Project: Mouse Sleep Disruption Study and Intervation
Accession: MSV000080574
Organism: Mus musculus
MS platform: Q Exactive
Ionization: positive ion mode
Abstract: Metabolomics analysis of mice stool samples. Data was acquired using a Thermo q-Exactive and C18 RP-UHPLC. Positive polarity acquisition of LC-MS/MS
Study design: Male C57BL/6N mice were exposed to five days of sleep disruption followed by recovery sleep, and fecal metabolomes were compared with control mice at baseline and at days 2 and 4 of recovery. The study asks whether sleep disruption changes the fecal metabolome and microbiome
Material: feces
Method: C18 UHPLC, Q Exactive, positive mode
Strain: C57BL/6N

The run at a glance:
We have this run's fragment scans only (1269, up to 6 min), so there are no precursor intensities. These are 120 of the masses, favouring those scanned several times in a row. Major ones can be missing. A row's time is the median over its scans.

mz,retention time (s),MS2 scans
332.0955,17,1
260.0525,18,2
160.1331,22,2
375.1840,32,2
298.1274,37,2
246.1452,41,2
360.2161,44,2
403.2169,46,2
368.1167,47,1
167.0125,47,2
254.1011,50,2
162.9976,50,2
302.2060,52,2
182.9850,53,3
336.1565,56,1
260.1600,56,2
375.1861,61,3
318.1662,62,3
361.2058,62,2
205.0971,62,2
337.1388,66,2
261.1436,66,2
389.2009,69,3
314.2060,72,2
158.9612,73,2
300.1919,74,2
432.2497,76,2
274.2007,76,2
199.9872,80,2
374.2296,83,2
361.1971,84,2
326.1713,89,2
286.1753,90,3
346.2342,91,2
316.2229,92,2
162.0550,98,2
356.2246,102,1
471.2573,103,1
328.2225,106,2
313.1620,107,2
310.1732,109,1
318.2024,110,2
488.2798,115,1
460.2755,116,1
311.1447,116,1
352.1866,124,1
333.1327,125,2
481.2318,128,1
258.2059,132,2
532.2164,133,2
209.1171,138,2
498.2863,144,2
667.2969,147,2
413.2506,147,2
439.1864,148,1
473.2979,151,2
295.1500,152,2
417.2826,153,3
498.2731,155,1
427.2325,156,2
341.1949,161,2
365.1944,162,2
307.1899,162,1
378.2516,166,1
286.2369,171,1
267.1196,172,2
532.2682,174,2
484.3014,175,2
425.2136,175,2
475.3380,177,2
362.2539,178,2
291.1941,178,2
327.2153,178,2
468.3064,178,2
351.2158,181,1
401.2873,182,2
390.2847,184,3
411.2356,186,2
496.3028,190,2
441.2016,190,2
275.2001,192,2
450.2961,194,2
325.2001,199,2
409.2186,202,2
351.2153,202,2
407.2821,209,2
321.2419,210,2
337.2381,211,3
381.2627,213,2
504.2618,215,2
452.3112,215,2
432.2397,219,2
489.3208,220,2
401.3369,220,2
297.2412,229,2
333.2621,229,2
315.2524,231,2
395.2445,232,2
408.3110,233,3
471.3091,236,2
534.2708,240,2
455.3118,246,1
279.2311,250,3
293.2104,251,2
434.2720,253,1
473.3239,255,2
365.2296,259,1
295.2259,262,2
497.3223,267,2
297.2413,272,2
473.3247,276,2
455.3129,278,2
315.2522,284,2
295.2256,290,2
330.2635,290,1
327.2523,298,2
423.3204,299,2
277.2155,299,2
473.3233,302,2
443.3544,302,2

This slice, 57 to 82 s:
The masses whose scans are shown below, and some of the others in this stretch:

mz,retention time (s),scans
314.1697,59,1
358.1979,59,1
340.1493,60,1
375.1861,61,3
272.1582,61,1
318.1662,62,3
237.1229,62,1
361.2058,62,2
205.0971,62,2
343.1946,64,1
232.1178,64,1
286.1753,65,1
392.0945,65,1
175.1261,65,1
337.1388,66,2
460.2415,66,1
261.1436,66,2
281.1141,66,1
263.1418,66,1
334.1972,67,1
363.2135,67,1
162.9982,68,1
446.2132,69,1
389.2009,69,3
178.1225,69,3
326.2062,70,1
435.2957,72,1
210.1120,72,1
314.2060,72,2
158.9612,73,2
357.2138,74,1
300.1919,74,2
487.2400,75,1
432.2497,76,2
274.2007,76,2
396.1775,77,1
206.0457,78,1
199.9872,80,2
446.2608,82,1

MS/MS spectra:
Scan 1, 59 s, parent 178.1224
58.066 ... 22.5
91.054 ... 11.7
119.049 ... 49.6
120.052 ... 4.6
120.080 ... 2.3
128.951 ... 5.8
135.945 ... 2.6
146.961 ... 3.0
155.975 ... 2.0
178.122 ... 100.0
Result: Composition C11H16NO+; not identified further. This scan alone may not settle the call.
Candidates for C11H16NO [M]+, with the chance of each: trimethyl(phenacyl)azanium, C[N+](C)(C)CC(=O)c1ccccc1, p=0.38; not listed, p=0.62
Annotated peaks: 58.066: C3H8N+; 91.054: C7H7+ (C4H9NO lost); 119.049: C8H7O+ (C3H9N lost); 120.080: C8H10N+ (C3H6O lost); 178.122: C11H16NO+ precursor

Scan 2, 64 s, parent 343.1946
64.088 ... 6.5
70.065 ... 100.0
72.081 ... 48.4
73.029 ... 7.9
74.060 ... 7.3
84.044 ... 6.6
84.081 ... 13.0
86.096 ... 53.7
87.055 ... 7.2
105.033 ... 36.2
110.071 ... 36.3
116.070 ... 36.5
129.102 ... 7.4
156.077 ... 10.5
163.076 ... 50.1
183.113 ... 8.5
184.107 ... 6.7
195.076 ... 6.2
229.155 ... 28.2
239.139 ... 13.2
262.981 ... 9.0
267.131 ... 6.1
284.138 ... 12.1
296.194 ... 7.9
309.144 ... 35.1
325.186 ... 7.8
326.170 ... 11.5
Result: [M+H]+ of C15H26N4O5; a weak lead is Asn-Pro-Ile, CCC(C)C(NC(=O)C1CCCN1C(=O)C(N)CC(N)=O)C(=O)O or something close to it.
Candidates for C15H26N4O5 [M+H]+, with the chance of each: Asn-Pro-Ile, CCC(C)C(NC(=O)C1CCCN1C(=O)C(N)CC(N)=O)C(=O)O, p=0.13; Asn-Pro-Leu, CC(C)CC(NC(=O)C1CCCN1C(=O)C(N)CC(N)=O)C(=O)O, p=0.08; not listed, p=0.79
Annotated peaks: 70.065: C4H8N+; 72.081: C4H10N+; 73.029: C3H5O2+; 74.060: C3H8NO+; 84.044: C4H6NO+; 84.081: C5H10N+; 86.096: C5H12N+; 87.055: C3H7N2O+; 105.033: C7H5O+; 110.071: C5H8N3+; 116.070: C5H10NO2+; 129.102: C6H13N2O+; 156.077: C6H10N3O2+; 163.076: C10H11O2+; 183.113: C9H15N2O2+; 184.107: C8H14N3O2+; 195.076: C9H11N2O3+; 229.155: C11H21N2O3+; 239.139: C12H19N2O3+; 284.138: C13H20N2O5+•; 325.186: C15H25N4O4+ (H2O lost); 326.170: C15H24N3O5+ (NH3 lost)

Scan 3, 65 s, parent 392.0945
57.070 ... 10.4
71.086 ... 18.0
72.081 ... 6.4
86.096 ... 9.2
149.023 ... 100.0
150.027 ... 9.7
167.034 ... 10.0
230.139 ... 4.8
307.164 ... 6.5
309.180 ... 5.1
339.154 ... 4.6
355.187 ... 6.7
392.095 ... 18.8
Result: Low-mass fragments fit 86.096 C5H12N+, 72.081 C4H10N+, 71.086 C5H11+, 57.070 C4H9+.

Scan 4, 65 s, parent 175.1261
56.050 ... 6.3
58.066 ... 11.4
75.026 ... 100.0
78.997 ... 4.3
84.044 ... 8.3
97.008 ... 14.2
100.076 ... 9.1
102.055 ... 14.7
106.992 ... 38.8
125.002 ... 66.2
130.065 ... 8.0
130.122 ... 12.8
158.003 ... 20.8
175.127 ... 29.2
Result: Ion formula probably C8H19N2S+. Much of the strong signal is not assigned to this ion.

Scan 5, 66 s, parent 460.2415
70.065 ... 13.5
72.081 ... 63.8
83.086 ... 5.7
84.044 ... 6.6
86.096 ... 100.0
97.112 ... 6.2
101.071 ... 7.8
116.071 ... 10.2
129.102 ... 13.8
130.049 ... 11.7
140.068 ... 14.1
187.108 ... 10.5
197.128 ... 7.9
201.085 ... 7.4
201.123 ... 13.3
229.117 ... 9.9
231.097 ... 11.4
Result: Ion formula probably C19H34N5O8+.
Annotated peaks: 70.065: C4H8N+; 72.081: C4H10N+; 83.086: C6H11+; 84.044: C4H6NO+; 86.096: C5H12N+; 101.071: C4H9N2O+; 116.071: C5H10NO2+; 129.102: C6H13N2O+; 130.049: C5H8NO3+; 140.068: C5H8N4O+•; 187.108: C8H15N2O3+; 197.128: C10H17N2O2+; 201.123: C9H17N2O3+; 229.117: C10H17N2O4+; 231.097: C9H15N2O5+

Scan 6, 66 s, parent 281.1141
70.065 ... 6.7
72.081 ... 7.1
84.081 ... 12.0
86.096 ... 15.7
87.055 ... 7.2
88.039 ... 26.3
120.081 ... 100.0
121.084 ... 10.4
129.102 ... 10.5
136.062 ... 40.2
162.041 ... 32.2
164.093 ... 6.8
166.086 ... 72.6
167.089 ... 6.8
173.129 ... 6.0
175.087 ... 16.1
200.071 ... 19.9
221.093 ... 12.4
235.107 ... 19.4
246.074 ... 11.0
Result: Likely Asp-Phe, NC(CC(=O)O)C(=O)NC(Cc1ccccc1)C(=O)O or a close isomer (C13H16N2O5, [M+H]+). Likely class: Carboxylic acids and derivatives.
Annotated peaks: 70.065: C4H8N+; 72.081: C4H10N+; 84.081: C5H10N+; 86.096: C5H12N+; 87.055: C3H7N2O+; 88.039: C3H6NO2+; 120.081: C8H10N+; 129.102: C6H13N2O+; 162.041: C8H6N2O2+•; 166.086: C9H12NO2+; 175.087: C10H11N2O+; 200.071: C12H10NO2+; 221.093: C11H13N2O3+ (C2H4O2 lost); 235.107: C12H15N2O3+ (CH2O2 lost); 246.074: C13H12NO4+ (H2O + NH3 lost)

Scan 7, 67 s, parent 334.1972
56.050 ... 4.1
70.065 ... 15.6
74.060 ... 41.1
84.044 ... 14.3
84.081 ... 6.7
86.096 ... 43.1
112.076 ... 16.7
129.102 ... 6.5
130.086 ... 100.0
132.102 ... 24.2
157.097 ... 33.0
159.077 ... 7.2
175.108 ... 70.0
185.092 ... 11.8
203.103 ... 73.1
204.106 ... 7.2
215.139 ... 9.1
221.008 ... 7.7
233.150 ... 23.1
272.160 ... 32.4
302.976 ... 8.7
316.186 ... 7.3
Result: [M+H]+ of C14H27N3O6; a weak lead is Thr-Thr-Leu, CC(C)CC(NC(=O)C(NC(=O)C(N)C(C)O)C(C)O)C(=O)O or something close to it. Likely class: Polypeptides.
Candidates for C14H27N3O6 [M+H]+, with the chance of each: Thr-Thr-Leu, CC(C)CC(NC(=O)C(NC(=O)C(N)C(C)O)C(C)O)C(=O)O, p=0.15; Thr-Thr-Ile, CCC(C)C(NC(=O)C(NC(=O)C(N)C(C)O)C(C)O)C(=O)O, p=0.11; not listed, p=0.74
Annotated peaks: 56.050: C3H6N+; 70.065: C4H8N+; 74.060: C3H8NO+; 84.044: C4H6NO+; 84.081: C5H10N+; 86.096: C5H12N+; 112.076: C6H10NO+; 129.102: C6H13N2O+; 130.086: C6H12NO2+; 132.102: C6H14NO2+; 157.097: C7H13N2O2+; 159.077: C6H11N2O3+; 175.108: C7H15N2O3+; 185.092: C8H13N2O3+; 203.103: C8H15N2O4+; 215.139: C10H19N2O3+; 233.150: C10H21N2O4+; 272.160: C12H22N3O4+ (C2H6O2 lost); 316.186: C14H26N3O5+ (H2O lost)

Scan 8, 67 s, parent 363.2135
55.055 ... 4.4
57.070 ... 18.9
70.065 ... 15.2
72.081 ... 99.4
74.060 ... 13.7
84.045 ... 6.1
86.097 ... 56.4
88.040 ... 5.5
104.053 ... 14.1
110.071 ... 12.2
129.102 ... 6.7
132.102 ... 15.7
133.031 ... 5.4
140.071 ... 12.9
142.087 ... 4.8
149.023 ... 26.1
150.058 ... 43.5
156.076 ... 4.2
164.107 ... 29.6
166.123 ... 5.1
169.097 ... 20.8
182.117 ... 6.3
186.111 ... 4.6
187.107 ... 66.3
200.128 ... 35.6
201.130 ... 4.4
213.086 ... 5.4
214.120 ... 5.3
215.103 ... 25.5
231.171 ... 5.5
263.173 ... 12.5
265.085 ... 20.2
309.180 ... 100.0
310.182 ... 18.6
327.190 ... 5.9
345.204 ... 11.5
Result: Ion formula probably C16H31N2O7+. This scan alone may not settle the call.
Annotated peaks: 55.055: C4H7+; 57.070: C4H9+; 70.065: C4H8N+; 72.081: C4H10N+; 74.060: C3H8NO+; 84.045: C4H6NO+; 86.097: C5H12N+; 88.040: C3H6NO2+; 129.102: C6H13N2O+; 132.102: C6H14NO2+; 140.071: C7H10NO2+; 142.087: C7H12NO2+; 149.023: C8H5O3+; 164.107: C10H14NO+; 166.123: C10H16NO+; 169.097: C8H13N2O2+; 182.117: C10H16NO2+; 186.111: C9H16NO3+; 187.107: C8H15N2O3+; 200.128: C10H18NO3+; 215.103: C9H15N2O4+; 231.171: C11H23N2O3+; 263.173: C15H23N2O2+; 309.180: C16H25N2O4+ (3 H2O lost); 327.190: C16H27N2O5+ (2 H2O lost); 345.204: C16H29N2O6+ (H2O lost)

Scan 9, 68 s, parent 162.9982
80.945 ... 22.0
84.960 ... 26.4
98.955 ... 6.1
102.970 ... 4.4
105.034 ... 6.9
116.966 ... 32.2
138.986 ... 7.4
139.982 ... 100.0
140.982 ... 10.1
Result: Likely inorganic or metal-containing ion.

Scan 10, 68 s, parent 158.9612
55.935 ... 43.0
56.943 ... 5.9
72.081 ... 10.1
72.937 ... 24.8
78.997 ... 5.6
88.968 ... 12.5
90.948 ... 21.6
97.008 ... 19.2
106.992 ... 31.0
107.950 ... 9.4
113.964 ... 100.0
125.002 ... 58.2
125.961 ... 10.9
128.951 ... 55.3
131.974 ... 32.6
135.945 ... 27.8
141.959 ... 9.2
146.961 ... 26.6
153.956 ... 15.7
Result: Likely inorganic or metal-containing ion.

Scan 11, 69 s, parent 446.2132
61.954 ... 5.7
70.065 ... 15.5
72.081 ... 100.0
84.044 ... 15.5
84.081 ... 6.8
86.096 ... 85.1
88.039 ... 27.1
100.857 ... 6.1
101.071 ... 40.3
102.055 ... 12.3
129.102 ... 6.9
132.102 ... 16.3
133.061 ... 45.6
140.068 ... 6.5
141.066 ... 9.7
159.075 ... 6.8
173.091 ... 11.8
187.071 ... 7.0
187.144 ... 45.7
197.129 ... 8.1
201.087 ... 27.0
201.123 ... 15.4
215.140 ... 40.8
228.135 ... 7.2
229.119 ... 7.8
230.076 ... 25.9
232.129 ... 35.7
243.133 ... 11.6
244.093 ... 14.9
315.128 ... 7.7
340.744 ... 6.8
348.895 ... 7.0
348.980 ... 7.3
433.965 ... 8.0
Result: Precursor loses C8H13NO5 to 243.133. Low-mass fragments fit 102.055 C4H8NO2+, 101.071 C4H9N2O+, 88.039 C3H6NO2+, 86.096 C5H12N+, 84.081 C5H10N+, 84.044 C4H6NO+, 72.081 C4H10N+, 70.065 C4H8N+. Ranked ion formulas (unconfirmed): C19H32N3O9+ 0.18.

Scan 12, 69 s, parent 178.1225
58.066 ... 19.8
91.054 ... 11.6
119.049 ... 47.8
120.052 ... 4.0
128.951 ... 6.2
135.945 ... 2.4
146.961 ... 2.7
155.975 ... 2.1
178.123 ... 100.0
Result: Likely trimethyl(phenacyl)azanium, C[N+](C)(C)CC(=O)c1ccccc1 (C11H16NO, [M]+).
Candidates for C11H16NO [M]+, with the chance of each: trimethyl(phenacyl)azanium, C[N+](C)(C)CC(=O)c1ccccc1, p=0.76; not listed, p=0.24
Annotated peaks: 58.066: C3H8N+ dimethyliminium; 91.054: C7H7+ (C4H9NO lost); 119.049: C8H7O+ (*CC(=O)c1ccccc1); 178.123: C11H16NO+ precursor

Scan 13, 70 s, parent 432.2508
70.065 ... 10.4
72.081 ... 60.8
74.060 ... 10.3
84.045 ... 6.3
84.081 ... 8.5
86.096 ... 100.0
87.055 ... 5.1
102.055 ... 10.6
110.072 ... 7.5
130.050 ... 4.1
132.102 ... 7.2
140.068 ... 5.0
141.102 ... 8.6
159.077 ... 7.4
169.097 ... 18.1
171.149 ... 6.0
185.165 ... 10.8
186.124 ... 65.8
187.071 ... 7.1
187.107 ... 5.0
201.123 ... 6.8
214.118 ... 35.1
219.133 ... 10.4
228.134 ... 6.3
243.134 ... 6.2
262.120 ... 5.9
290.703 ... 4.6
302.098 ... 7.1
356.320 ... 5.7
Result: Low-mass fragments fit 102.055 C4H8NO2+, 87.055 C3H7N2O+, 86.096 C5H12N+, 84.081 C5H10N+, 84.045 C4H6NO+, 74.060 C3H8NO+, 72.081 C4H10N+, 70.065 C4H8N+.

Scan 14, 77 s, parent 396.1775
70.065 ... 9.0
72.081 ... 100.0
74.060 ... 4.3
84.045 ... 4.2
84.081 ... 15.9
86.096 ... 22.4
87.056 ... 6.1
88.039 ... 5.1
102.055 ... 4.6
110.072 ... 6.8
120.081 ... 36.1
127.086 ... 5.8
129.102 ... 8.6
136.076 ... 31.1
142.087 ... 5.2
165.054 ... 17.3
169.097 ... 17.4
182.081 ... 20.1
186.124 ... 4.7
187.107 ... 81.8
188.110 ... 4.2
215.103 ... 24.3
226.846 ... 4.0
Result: [M+H]+ of C18H25N3O7; a weak lead is Asp-Val-Tyr, CC(C)C(NC(=O)C(N)CC(=O)O)C(=O)NC(Cc1ccc(O)cc1)C(=O)O or something close to it. Likely class: Polypeptides.
Annotated peaks: 70.065: C4H8N+; 72.081: C4H10N+; 74.060: C3H8NO+; 84.045: C4H6NO+; 84.081: C5H10N+; 86.096: C5H12N+; 87.056: C3H7N2O+; 88.039: C3H6NO2+; 102.055: C4H8NO2+; 110.072: C5H8N3+; 120.081: C8H10N+; 127.086: C6H11N2O+; 129.102: C6H13N2O+; 136.076: C8H10NO+; 142.087: C7H12NO2+; 165.054: C9H9O3+; 169.097: C8H13N2O2+; 182.081: C9H12NO3+; 186.124: C8H16N3O2+; 187.107: C8H15N2O3+; 215.103: C9H15N2O4+

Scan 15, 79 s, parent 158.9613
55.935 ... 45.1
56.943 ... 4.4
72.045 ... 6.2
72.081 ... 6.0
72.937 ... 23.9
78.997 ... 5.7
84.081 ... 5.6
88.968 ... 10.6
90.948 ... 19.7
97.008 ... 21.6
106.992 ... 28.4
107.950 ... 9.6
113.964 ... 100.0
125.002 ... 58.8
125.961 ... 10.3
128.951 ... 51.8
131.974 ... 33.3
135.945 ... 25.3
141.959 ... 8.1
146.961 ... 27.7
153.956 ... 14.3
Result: Likely salt cluster ion.

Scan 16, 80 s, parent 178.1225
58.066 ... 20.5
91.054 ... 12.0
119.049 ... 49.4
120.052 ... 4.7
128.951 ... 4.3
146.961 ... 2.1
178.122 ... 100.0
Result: Likely trimethyl(phenacyl)azanium, C[N+](C)(C)CC(=O)c1ccccc1 (C11H16NO, [M]+). This scan alone may not settle the call.
Candidates for C11H16NO [M]+, with the chance of each: trimethyl(phenacyl)azanium, C[N+](C)(C)CC(=O)c1ccccc1, p=0.72; not listed, p=0.28
Annotated peaks: 58.066: C3H8N+ dimethyliminium; 91.054: C7H7+ (C4H9NO lost); 119.049: C8H7O+ (*CC(=O)c1ccccc1); 178.122: C11H16NO+ precursor

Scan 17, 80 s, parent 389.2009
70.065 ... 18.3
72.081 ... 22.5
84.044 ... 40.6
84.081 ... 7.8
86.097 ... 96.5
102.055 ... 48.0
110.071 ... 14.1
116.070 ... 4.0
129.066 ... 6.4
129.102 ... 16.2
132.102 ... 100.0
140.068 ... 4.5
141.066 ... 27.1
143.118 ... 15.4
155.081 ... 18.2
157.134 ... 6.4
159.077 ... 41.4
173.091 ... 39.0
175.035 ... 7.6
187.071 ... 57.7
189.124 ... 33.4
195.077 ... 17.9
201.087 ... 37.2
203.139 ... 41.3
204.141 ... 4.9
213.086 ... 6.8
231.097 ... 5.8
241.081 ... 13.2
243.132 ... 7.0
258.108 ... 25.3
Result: C16H29N4O7+; most likely C16H28N4O7 as [M+H]+. No structure assigned. This scan alone may not settle the call.
Annotated peaks: 70.065: C4H8N+; 72.081: C4H10N+; 84.044: C4H6NO+; 84.081: C5H10N+; 86.097: C5H12N+; 102.055: C4H8NO2+; 110.071: C5H8N3+; 116.070: C5H10NO2+; 129.066: C5H9N2O2+; 129.102: C6H13N2O+; 132.102: C6H14NO2+; 141.066: C6H9N2O2+; 143.118: C7H15N2O+; 155.081: C7H11N2O2+; 157.134: C8H17N2O+; 159.077: C6H11N2O3+; 173.091: C7H13N2O3+; 175.035: C5H7N2O5+; 187.071: C7H11N2O4+; 189.124: C8H17N2O3+; 195.077: C9H11N2O3+; 201.087: C8H13N2O4+; 203.139: C9H19N2O3+; 213.086: C9H13N2O4+; 231.097: C9H15N2O5+; 241.081: C10H13N2O5+; 243.132: C11H19N2O4+; 258.108: C10H16N3O5+

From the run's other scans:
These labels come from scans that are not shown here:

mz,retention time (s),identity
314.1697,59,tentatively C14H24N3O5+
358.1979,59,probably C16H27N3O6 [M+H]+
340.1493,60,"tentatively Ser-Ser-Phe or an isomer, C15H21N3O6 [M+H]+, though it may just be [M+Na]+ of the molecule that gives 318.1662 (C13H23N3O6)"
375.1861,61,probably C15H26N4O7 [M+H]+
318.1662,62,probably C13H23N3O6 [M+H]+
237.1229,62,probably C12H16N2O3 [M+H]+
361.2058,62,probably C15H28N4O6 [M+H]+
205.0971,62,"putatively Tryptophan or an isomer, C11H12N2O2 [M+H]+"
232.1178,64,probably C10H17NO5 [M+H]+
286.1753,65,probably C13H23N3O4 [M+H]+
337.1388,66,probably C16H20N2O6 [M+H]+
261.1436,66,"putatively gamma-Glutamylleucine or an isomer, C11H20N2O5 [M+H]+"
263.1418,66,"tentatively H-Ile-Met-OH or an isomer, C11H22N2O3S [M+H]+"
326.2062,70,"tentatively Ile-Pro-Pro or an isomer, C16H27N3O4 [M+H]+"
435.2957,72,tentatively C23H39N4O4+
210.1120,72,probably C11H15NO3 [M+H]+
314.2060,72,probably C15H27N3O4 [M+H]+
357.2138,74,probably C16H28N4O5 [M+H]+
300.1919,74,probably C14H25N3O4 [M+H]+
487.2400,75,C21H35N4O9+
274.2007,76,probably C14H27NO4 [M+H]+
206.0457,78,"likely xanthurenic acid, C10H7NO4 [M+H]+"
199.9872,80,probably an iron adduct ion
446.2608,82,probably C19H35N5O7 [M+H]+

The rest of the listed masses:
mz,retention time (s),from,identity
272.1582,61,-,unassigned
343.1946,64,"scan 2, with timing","tentatively Asn-Pro-Ile or an isomer, C15H26N4O5 [M+H]+, though it may just be [M+H-H2O]+ of the molecule that gives 361.2058 (C15H28N4O6)"
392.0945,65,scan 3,unassigned
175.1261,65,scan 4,tentatively C8H19N2S+ (the spectrum may be mixed)
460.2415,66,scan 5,tentatively C19H34N5O8+
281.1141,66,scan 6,"likely Asp-Phe or an isomer, C13H16N2O5 [M+H]+"
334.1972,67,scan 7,"tentatively Thr-Thr-Leu or an isomer, C14H27N3O6 [M+H]+"
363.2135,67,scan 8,tentatively C16H31N2O7+
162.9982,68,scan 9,probably an inorganic or metal-containing ion
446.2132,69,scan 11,unassigned
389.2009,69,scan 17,probably C16H28N4O7 [M+H]+
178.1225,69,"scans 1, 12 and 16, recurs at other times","likely trimethyl(phenacyl)azanium, C11H16NO [M]+ (perhaps background, or a peak's tail)"
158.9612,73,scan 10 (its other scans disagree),probably an inorganic or metal-containing ion
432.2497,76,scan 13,unassigned
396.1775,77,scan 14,"tentatively Asp-Val-Tyr or an isomer, C18H25N3O7 [M+H]+"